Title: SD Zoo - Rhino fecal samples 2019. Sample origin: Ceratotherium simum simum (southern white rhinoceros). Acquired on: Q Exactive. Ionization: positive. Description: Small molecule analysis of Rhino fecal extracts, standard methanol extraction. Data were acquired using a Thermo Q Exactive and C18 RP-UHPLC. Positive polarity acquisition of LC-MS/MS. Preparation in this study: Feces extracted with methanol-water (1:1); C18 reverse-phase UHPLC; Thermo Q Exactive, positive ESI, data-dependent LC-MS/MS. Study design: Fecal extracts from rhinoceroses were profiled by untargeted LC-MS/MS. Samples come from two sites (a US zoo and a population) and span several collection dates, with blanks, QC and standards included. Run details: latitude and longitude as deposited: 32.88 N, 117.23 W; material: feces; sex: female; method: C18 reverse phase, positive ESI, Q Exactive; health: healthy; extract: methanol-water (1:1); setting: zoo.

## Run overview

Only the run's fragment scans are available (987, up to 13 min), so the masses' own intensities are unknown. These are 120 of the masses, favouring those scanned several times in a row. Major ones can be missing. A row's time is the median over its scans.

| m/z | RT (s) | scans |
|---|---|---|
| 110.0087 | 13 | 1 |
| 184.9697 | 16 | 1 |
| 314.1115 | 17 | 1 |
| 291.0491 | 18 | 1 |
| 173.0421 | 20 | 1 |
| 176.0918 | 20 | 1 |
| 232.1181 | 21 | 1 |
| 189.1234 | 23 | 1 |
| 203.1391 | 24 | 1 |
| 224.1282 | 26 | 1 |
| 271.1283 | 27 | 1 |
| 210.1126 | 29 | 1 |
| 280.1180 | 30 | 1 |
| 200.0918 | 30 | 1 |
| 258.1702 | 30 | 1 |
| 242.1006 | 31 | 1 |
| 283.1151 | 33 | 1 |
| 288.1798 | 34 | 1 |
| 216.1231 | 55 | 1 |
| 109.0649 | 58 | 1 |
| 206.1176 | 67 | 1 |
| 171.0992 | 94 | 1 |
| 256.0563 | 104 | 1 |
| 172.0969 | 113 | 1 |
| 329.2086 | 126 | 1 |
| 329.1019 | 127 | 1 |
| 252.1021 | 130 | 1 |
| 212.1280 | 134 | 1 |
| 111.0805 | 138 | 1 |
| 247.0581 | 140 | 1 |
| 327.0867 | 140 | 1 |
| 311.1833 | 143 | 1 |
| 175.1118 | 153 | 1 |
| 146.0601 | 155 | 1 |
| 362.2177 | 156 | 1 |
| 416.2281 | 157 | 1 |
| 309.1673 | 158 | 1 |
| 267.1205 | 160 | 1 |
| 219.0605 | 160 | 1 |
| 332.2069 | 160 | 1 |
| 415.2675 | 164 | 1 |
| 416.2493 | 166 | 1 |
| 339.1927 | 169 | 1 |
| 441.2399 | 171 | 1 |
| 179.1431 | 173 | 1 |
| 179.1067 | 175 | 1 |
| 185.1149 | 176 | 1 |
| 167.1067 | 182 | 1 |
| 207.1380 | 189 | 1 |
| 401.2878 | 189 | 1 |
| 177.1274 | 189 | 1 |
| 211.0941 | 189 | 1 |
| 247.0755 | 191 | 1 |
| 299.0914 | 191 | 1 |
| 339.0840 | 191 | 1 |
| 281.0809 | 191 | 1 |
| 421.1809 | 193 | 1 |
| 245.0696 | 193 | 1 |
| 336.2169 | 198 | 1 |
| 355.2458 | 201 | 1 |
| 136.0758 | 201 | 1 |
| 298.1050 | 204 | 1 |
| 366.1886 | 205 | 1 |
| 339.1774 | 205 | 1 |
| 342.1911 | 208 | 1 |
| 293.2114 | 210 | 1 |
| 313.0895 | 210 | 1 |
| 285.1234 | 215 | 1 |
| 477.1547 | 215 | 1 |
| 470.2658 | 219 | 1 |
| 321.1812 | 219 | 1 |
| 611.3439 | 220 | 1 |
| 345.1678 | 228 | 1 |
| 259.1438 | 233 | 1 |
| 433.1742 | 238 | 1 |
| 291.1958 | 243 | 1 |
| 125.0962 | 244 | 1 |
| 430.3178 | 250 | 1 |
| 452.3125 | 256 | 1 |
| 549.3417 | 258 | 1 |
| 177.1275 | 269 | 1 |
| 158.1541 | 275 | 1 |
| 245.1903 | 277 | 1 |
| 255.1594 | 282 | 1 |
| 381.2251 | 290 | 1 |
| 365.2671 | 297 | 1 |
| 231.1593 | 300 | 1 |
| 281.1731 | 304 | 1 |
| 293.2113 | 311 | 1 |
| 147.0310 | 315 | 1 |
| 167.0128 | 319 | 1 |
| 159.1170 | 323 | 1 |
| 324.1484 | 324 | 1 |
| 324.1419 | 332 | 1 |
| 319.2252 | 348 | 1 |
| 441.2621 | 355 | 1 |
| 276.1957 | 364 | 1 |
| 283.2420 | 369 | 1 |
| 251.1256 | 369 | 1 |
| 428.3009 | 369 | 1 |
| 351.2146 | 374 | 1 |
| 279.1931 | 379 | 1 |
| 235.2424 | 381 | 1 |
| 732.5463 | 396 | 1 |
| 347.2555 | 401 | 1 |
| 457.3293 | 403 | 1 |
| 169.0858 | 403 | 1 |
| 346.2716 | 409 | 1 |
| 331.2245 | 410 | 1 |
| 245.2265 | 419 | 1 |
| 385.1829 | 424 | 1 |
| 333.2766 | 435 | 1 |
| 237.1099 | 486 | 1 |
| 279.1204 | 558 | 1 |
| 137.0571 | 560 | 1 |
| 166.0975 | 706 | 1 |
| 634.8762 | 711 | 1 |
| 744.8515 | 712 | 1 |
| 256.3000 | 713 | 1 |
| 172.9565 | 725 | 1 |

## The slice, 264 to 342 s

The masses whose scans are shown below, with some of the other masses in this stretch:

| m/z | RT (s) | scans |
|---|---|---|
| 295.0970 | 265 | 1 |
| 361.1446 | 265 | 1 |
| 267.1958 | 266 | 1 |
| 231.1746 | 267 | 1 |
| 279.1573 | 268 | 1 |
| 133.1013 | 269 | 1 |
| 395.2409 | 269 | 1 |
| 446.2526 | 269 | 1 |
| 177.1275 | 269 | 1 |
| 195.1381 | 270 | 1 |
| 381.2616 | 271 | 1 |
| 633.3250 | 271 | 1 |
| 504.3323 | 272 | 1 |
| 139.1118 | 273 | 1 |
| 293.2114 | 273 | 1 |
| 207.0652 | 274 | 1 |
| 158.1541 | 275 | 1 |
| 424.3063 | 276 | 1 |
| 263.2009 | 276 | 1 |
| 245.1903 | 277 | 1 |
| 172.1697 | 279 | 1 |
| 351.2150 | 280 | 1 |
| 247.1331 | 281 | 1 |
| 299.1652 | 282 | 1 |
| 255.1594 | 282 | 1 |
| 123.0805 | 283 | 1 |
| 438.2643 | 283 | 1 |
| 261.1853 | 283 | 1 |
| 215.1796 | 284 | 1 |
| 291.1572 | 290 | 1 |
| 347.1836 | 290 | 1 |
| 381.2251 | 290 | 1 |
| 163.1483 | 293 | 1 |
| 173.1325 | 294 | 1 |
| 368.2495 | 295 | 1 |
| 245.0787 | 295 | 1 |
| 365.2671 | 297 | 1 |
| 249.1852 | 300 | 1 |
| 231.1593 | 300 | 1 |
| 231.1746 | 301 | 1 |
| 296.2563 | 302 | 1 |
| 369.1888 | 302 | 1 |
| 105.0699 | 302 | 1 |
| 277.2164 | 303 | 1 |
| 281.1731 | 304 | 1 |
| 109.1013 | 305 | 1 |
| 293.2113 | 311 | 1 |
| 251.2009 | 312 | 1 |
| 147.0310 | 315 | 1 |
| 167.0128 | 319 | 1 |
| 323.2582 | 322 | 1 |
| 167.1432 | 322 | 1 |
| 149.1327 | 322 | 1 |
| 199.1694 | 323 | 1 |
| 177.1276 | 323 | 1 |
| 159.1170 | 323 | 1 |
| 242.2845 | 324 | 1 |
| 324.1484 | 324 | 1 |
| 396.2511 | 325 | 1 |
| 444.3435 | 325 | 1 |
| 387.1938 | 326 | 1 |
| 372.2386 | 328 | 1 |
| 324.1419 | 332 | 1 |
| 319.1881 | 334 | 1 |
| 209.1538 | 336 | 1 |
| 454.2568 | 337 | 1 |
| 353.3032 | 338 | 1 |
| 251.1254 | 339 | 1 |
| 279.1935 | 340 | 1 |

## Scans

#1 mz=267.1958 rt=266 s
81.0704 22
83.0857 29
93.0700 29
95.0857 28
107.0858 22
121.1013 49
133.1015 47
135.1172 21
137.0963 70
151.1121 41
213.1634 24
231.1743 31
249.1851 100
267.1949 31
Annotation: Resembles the [M+H-2H2O]+ spectrum of FA 18:2;O3 (m/z 293.2111); the precursor differs by -C2H2. Ion formula C16H27O3+. The link is tentative.
Annotated peaks:
  81.0704: C6H9+
  83.0857: C6H11+
  93.0700: C7H9+
  95.0857: C7H11+
  107.0858: C8H11+
  121.1013: C9H13+
  133.1015: C10H13+
  135.1172: C10H15+
  137.0963: C9H13O+
  151.1121: C10H15O+
  213.1634: C16H21+
  231.1743: C16H23O+
  249.1851: C16H25O2+
  267.1949: C16H27O3+ precursor

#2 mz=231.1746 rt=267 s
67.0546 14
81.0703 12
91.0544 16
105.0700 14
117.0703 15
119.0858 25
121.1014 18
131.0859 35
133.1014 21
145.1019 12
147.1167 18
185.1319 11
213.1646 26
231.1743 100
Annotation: Composition C16H23O+; not identified further.
Annotated peaks:
  67.0546: C5H7+
  81.0703: C6H9+
  91.0544: C7H7+
  105.0700: C8H9+
  117.0703: C9H9+
  119.0858: C9H11+
  121.1014: C9H13+
  131.0859: C10H11+
  133.1014: C10H13+
  145.1019: C11H13+
  147.1167: C11H15+
  185.1319: C14H17+
  213.1646: C16H21+
  231.1743: C16H23O+ precursor

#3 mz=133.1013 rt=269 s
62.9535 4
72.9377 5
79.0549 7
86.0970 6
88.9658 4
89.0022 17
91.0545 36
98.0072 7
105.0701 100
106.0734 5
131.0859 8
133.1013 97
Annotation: Composition C10H13+; not identified further.
Annotated peaks:
  79.0549: C6H7+
  91.0545: C7H7+
  105.0701: C8H9+
  133.1013: C10H13+ precursor

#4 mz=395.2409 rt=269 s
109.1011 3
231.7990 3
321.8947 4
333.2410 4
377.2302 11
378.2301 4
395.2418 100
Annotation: Composition C20H36NaO6+; not identified further.
Annotated peaks:
  109.1011: C8H13+
  333.2410: C19H34NaO3+
  377.2302: C20H34NaO5+
  395.2418: C20H36NaO6+ precursor

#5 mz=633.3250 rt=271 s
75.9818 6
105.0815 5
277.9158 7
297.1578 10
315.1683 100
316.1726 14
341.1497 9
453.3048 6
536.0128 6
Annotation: Tentative composition C33H46N4NaO7+. This ion alone may not settle the call.
Annotated peaks:
  297.1578: C16H22N2NaO2+
  315.1683: C16H24N2NaO3+
  341.1497: C19H21N2O4+

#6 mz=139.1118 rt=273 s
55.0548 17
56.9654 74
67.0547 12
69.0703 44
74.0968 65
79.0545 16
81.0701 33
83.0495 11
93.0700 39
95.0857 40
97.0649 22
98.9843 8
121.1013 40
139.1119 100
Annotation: Composition C9H15O+; not identified further.
Candidates, with the chance of each:
  Trans,cis-2,6-Nonadienal, CCC=CCCC=CC=O as [M+H]+: 0.10
  4-Hydroxynonenal, CCCCCC(O)C=CC=O as [M+H-H2O]+: 0.05
  2-prop-2-enylcyclohexan-1-one, C=CCC1CCCCC1=O as [M+H]+: 0.03
  other: 0.82
Annotated peaks:
  55.0548: C4H7+
  67.0547: C5H7+
  69.0703: C5H9+
  79.0545: C6H7+
  81.0701: C6H9+
  83.0495: C5H7O+
  93.0700: C7H9+
  95.0857: C7H11+
  97.0649: C6H9O+
  121.1013: C9H13+
  139.1119: C9H15O+ precursor

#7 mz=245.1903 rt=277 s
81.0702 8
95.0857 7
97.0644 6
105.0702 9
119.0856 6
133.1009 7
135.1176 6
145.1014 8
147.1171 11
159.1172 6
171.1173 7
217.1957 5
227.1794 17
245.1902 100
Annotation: Composition C17H25O+; not identified further.
Annotated peaks:
  81.0702: C6H9+
  95.0857: C7H11+
  97.0644: C6H9O+
  105.0702: C8H9+
  119.0856: C9H11+
  133.1009: C10H13+
  135.1176: C10H15+
  145.1014: C11H13+
  147.1171: C11H15+
  159.1172: C12H15+
  171.1173: C13H15+
  217.1957: C16H25+
  227.1794: C17H23+
  245.1902: C17H25O+ precursor

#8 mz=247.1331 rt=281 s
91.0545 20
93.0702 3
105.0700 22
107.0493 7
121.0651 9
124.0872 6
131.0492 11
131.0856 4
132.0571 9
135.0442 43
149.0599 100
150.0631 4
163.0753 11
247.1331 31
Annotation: Composition C15H19O3+; not identified further.
Annotated peaks:
  91.0545: C7H7+
  105.0700: C8H9+
  107.0493: C7H7O+
  121.0651: C8H9O+
  131.0492: C9H7O+
  135.0442: C8H7O2+
  149.0599: C9H9O2+
  163.0753: C10H11O2+
  247.1331: C15H19O3+ precursor

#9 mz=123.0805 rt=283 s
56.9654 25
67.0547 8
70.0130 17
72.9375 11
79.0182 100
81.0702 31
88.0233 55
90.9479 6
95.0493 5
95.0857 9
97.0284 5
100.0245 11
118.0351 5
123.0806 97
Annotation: Likely formula C8H10O ([M+H]+, ion C8H11O+).
Candidates for C8H10O [M+H]+, with the chance of each:
  4-Methylbenzyl alcohol, Cc1ccc(CO)cc1: 0.09
  Benzyl methyl ether, COCc1ccccc1: 0.06
  1-Phenylethanol, CC(O)c1ccccc1: 0.05
  2-Methylbenzyl alcohol, Cc1ccccc1CO: 0.05
  2-Phenylethanol, OCCc1ccccc1: 0.04
  other: 0.71
Annotated peaks:
  67.0547: C5H7+
  79.0182: C5H3O+
  81.0702: C6H9+
  95.0493: C6H7O+
  95.0857: C7H11+
  123.0806: C8H11O+ precursor

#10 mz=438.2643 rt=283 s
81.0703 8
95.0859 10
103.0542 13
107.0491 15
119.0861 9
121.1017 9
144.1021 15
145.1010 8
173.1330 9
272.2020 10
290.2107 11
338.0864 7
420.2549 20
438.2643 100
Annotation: Tentative composition C27H36NO4+.
Annotated peaks:
  81.0703: C6H9+
  95.0859: C7H11+
  103.0542: C8H7+
  107.0491: C7H7O+
  119.0861: C9H11+
  121.1017: C9H13+
  144.1021: C7H14NO2+
  145.1010: C11H13+
  173.1330: C13H17+
  272.2020: C18H26NO+
  420.2549: C27H34NO3+
  438.2643: C27H36NO4+ precursor

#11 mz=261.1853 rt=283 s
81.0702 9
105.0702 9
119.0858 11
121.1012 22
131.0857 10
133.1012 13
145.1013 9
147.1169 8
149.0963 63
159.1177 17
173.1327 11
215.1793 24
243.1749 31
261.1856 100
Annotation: Composition C17H25O2+; not identified further.
Annotated peaks:
  81.0702: C6H9+
  105.0702: C8H9+
  119.0858: C9H11+
  121.1012: C9H13+
  131.0857: C10H11+
  133.1012: C10H13+
  145.1013: C11H13+
  147.1169: C11H15+
  149.0963: C10H13O+
  159.1177: C12H15+
  173.1327: C13H17+
  215.1793: C16H23+
  243.1749: C17H23O+
  261.1856: C17H25O2+ precursor

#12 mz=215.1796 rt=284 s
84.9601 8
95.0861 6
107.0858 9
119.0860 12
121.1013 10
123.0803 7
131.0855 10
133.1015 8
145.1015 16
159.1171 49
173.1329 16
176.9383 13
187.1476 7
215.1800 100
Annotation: Composition C16H23+; not identified further.
Annotated peaks:
  95.0861: C7H11+
  107.0858: C8H11+
  119.0860: C9H11+
  121.1013: C9H13+
  131.0855: C10H11+
  133.1015: C10H13+
  145.1015: C11H13+
  159.1171: C12H15+
  173.1329: C13H17+
  187.1476: C14H19+
  215.1800: C16H23+ precursor

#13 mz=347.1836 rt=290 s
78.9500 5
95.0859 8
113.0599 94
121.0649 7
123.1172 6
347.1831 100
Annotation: By mass alone: 123.1172 C9H15+, 121.0649 C8H9O+, 113.0599 C6H9O2+, 95.0859 C7H11+.

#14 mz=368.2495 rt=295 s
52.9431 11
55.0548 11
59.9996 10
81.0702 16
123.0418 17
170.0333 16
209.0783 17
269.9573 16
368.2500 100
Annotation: Tentative composition C19H36NaO5+. The selected precursor is its M+1 isotope peak.

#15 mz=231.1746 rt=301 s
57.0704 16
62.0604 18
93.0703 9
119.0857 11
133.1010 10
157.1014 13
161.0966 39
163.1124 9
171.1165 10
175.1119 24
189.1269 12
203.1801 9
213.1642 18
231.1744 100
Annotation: Composition C16H23O+; not identified further.
Annotated peaks:
  57.0704: C4H9+
  93.0703: C7H9+
  119.0857: C9H11+
  133.1010: C10H13+
  157.1014: C12H13+
  161.0966: C11H13O+
  163.1124: C11H15O+
  171.1165: C13H15+
  175.1119: C12H15O+
  189.1269: C13H17O+
  203.1801: C15H23+
  213.1642: C16H21+
  231.1744: C16H23O+ precursor

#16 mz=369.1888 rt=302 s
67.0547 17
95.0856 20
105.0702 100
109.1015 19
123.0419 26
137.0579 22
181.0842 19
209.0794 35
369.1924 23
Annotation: Tentative composition C17H30NaO7+. This ion alone may not settle the call.
Annotated peaks:
  67.0547: C5H7+
  95.0856: C7H11+
  105.0702: C8H9+
  109.1015: C8H13+
  123.0419: C5H8NaO2+
  137.0579: C6H10NaO2+
  181.0842: C8H14NaO3+
  209.0794: C9H14NaO4+
  369.1924: C17H30NaO7+ precursor

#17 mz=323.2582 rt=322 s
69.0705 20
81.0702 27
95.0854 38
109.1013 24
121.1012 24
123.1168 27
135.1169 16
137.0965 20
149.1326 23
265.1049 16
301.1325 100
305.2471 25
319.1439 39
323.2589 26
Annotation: Composition C20H35O3+; not identified further.
Annotated peaks:
  69.0705: C5H9+
  81.0702: C6H9+
  95.0854: C7H11+
  109.1013: C8H13+
  121.1012: C9H13+
  123.1168: C9H15+
  135.1169: C10H15+
  137.0965: C9H13O+
  149.1326: C11H17+
  305.2471: C20H33O2+
  323.2589: C20H35O3+ precursor

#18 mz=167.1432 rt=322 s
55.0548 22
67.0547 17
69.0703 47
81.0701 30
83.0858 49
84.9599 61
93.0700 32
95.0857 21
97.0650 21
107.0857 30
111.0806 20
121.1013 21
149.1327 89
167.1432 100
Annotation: Composition C11H19O+; not identified further.
Annotated peaks:
  55.0548: C4H7+
  67.0547: C5H7+
  69.0703: C5H9+
  81.0701: C6H9+
  83.0858: C6H11+
  93.0700: C7H9+
  95.0857: C7H11+
  97.0650: C6H9O+
  107.0857: C8H11+
  111.0806: C7H11O+
  121.1013: C9H13+
  149.1327: C11H17+
  167.1432: C11H19O+ precursor

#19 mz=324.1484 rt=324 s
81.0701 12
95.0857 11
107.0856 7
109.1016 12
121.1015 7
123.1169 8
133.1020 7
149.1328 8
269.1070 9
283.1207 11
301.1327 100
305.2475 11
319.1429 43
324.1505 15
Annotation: By mass alone: 149.1328 C11H17+, 123.1169 C9H15+, 121.1015 C9H13+, 109.1016 C8H13+, 107.0856 C8H11+, 95.0857 C7H11+, 81.0701 C6H9+.

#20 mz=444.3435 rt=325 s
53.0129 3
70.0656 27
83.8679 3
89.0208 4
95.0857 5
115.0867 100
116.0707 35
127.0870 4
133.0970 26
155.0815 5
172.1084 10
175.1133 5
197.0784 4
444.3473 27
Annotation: Likely formula C23H45N3O5 ([M+H]+, ion C23H46N3O5+). Likely class: Carboxylic acids and derivatives.
Candidates for C23H45N3O5 [M+H]+, with the chance of each:
  CCCCCCCCCCCCCC(O)CC(=O)NCC(=O)NC(CCCN)C(=O)O (in silico): 0.21
  other: 0.79
Annotated peaks:
  70.0656: C4H8N+
  95.0857: C7H11+
  115.0867: C5H11N2O+
  116.0707: C5H10NO2+
  127.0870: C6H11N2O+
  133.0970: C5H13N2O2+
  155.0815: C7H11N2O2+
  172.1084: C7H14N3O2+
  444.3473: C23H46N3O5+ precursor

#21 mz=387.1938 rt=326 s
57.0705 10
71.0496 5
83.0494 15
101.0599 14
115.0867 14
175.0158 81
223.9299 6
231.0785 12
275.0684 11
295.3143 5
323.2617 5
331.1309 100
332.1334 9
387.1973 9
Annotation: Tentative composition C21H27N2O5+.

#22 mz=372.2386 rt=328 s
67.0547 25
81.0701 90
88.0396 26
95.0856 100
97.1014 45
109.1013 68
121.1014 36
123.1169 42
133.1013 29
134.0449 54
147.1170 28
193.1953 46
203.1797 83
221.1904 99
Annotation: Composition C19H34NO6+; not identified further.
Annotated peaks:
  67.0547: C5H7+
  81.0701: C6H9+
  88.0396: C3H6NO2+
  95.0856: C7H11+
  97.1014: C7H13+
  109.1013: C8H13+
  121.1014: C9H13+
  123.1169: C9H15+
  133.1013: C10H13+
  134.0449: C4H8NO4+
  147.1170: C11H15+
  193.1953: C14H25+
  203.1797: C15H23+
  221.1904: C15H25O+

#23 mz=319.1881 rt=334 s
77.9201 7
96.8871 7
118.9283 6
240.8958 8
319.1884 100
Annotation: Tentative composition C17H28NaO4+. This ion alone may not settle the call.

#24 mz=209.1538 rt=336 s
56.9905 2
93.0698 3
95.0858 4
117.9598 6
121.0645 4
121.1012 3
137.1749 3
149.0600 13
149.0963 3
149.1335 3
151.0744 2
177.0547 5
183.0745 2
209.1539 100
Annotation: Tentative composition C13H21O2+.

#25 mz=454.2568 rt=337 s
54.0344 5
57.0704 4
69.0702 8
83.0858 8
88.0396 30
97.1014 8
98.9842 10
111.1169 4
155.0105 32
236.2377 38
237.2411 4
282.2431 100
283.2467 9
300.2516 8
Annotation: A weak lead: LPS O-14:1, C20H40NO8P, [M+H]+.
Annotated peaks:
  54.0344: C3H4N+
  57.0704: C4H9+
  69.0702: C5H9+
  83.0858: C6H11+
  88.0396: C3H6NO2+
  97.1014: C7H13+
  98.9842: H4O4P+
  111.1169: C8H15+
  155.0105: C3H8O5P+
  236.2377: C16H30N+
  282.2431: C17H32NO2+

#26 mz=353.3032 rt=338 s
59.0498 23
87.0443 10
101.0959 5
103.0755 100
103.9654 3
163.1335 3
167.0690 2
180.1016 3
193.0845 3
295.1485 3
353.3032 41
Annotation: By mass alone: 103.0755 C5H11O2+, 101.0959 C6H13O+, 87.0443 C4H7O2+. Ranked ion formulas (unconfirmed): C20H42NaO3+, score 0.10.

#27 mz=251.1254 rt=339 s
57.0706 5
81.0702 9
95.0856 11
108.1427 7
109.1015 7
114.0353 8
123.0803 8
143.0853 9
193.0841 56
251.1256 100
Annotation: Tentative composition C12H20NaO4+.
Candidates for C12H20O4 [M+Na]+, with the chance of each:
  CCC1OC(C)(C)OC2C(C)C(=O)OC12C: 0.06
  COC(=O)C1C(C(C)C)CCC1(C)C(=O)O (in silico): 0.04
  other: 0.90
Annotated peaks:
  57.0706: C4H9+
  81.0702: C6H9+
  95.0856: C7H11+
  109.1015: C8H13+
  123.0803: C8H11O+
  143.0853: C11H11+
  193.0841: C9H14NaO3+
  251.1256: C12H20NaO4+ precursor

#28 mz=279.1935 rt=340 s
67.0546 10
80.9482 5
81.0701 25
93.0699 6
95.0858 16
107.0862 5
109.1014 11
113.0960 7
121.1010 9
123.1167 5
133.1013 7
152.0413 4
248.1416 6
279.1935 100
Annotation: Tentative composition C15H28NaO3+.
Annotated peaks:
  67.0546: C5H7+
  81.0701: C6H9+
  93.0699: C7H9+
  95.0858: C7H11+
  107.0862: C8H11+
  109.1014: C8H13+
  113.0960: C7H13O+
  121.1010: C9H13+
  123.1167: C9H15+
  133.1013: C10H13+
  279.1935: C15H28NaO3+ precursor

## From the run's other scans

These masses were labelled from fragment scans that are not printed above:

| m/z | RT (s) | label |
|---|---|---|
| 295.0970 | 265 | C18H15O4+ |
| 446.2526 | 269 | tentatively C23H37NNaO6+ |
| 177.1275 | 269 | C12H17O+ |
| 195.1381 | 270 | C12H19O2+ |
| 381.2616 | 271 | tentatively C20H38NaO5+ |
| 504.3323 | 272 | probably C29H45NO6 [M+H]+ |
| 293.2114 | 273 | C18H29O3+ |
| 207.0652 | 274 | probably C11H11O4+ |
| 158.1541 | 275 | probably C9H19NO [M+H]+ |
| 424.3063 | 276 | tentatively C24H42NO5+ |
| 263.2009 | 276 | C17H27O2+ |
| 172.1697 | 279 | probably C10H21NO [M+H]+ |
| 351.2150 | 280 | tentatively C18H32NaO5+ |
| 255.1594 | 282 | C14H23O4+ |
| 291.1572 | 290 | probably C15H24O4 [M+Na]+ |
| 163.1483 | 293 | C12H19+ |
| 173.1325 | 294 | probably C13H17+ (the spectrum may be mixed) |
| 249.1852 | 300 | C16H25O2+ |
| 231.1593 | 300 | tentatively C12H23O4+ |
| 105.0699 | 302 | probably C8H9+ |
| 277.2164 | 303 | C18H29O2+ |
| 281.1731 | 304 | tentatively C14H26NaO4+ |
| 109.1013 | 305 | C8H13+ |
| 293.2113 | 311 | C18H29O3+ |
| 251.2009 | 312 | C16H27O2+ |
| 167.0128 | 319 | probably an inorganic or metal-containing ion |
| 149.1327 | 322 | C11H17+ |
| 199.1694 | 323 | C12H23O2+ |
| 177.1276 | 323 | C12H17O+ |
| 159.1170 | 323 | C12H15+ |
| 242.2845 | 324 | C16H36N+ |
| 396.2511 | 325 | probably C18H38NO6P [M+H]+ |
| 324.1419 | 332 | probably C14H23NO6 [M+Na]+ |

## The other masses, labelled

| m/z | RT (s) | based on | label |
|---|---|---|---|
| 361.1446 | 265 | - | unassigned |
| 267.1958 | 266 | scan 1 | C16H27O3+ |
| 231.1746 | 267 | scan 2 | C16H23O+ |
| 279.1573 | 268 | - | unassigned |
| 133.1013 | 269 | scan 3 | C10H13+ |
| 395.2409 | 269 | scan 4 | C20H36NaO6+ |
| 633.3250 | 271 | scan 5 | tentatively C33H46N4NaO7+ |
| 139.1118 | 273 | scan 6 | C9H15O+ |
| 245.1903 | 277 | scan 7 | C17H25O+ |
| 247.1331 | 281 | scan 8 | C15H19O3+ |
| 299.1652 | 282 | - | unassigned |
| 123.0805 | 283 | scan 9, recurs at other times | probably C8H10O [M+H]+ (perhaps background, or a peak's tail) |
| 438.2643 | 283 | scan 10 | tentatively C27H36NO4+ |
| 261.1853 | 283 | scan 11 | C17H25O2+ |
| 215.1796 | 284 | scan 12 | C16H23+ |
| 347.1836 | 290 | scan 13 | unassigned |
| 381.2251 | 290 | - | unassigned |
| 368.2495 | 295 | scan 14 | perhaps an isotope peak of C19H36NaO5+ |
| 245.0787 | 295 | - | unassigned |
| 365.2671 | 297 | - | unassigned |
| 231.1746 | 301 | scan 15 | C16H23O+ |
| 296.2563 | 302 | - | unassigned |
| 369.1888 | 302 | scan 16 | tentatively C17H30NaO7+ |
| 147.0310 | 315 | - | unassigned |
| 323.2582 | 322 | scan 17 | C20H35O3+ |
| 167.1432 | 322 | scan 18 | C11H19O+ |
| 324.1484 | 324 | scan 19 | unassigned |
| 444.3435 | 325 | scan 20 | probably C23H45N3O5 [M+H]+ |
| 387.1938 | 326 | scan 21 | tentatively C21H27N2O5+ |
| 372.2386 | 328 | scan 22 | C19H34NO6+ |
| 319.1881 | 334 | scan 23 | tentatively C17H28NaO4+ |
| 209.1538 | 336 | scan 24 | tentatively C13H21O2+ |
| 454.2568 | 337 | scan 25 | tentatively LPS O-14:1, C20H40NO8P [M+H]+ |
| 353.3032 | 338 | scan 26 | unassigned |
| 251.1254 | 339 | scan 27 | tentatively C12H20NaO4+ |
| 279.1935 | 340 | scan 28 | tentatively C15H28NaO3+ |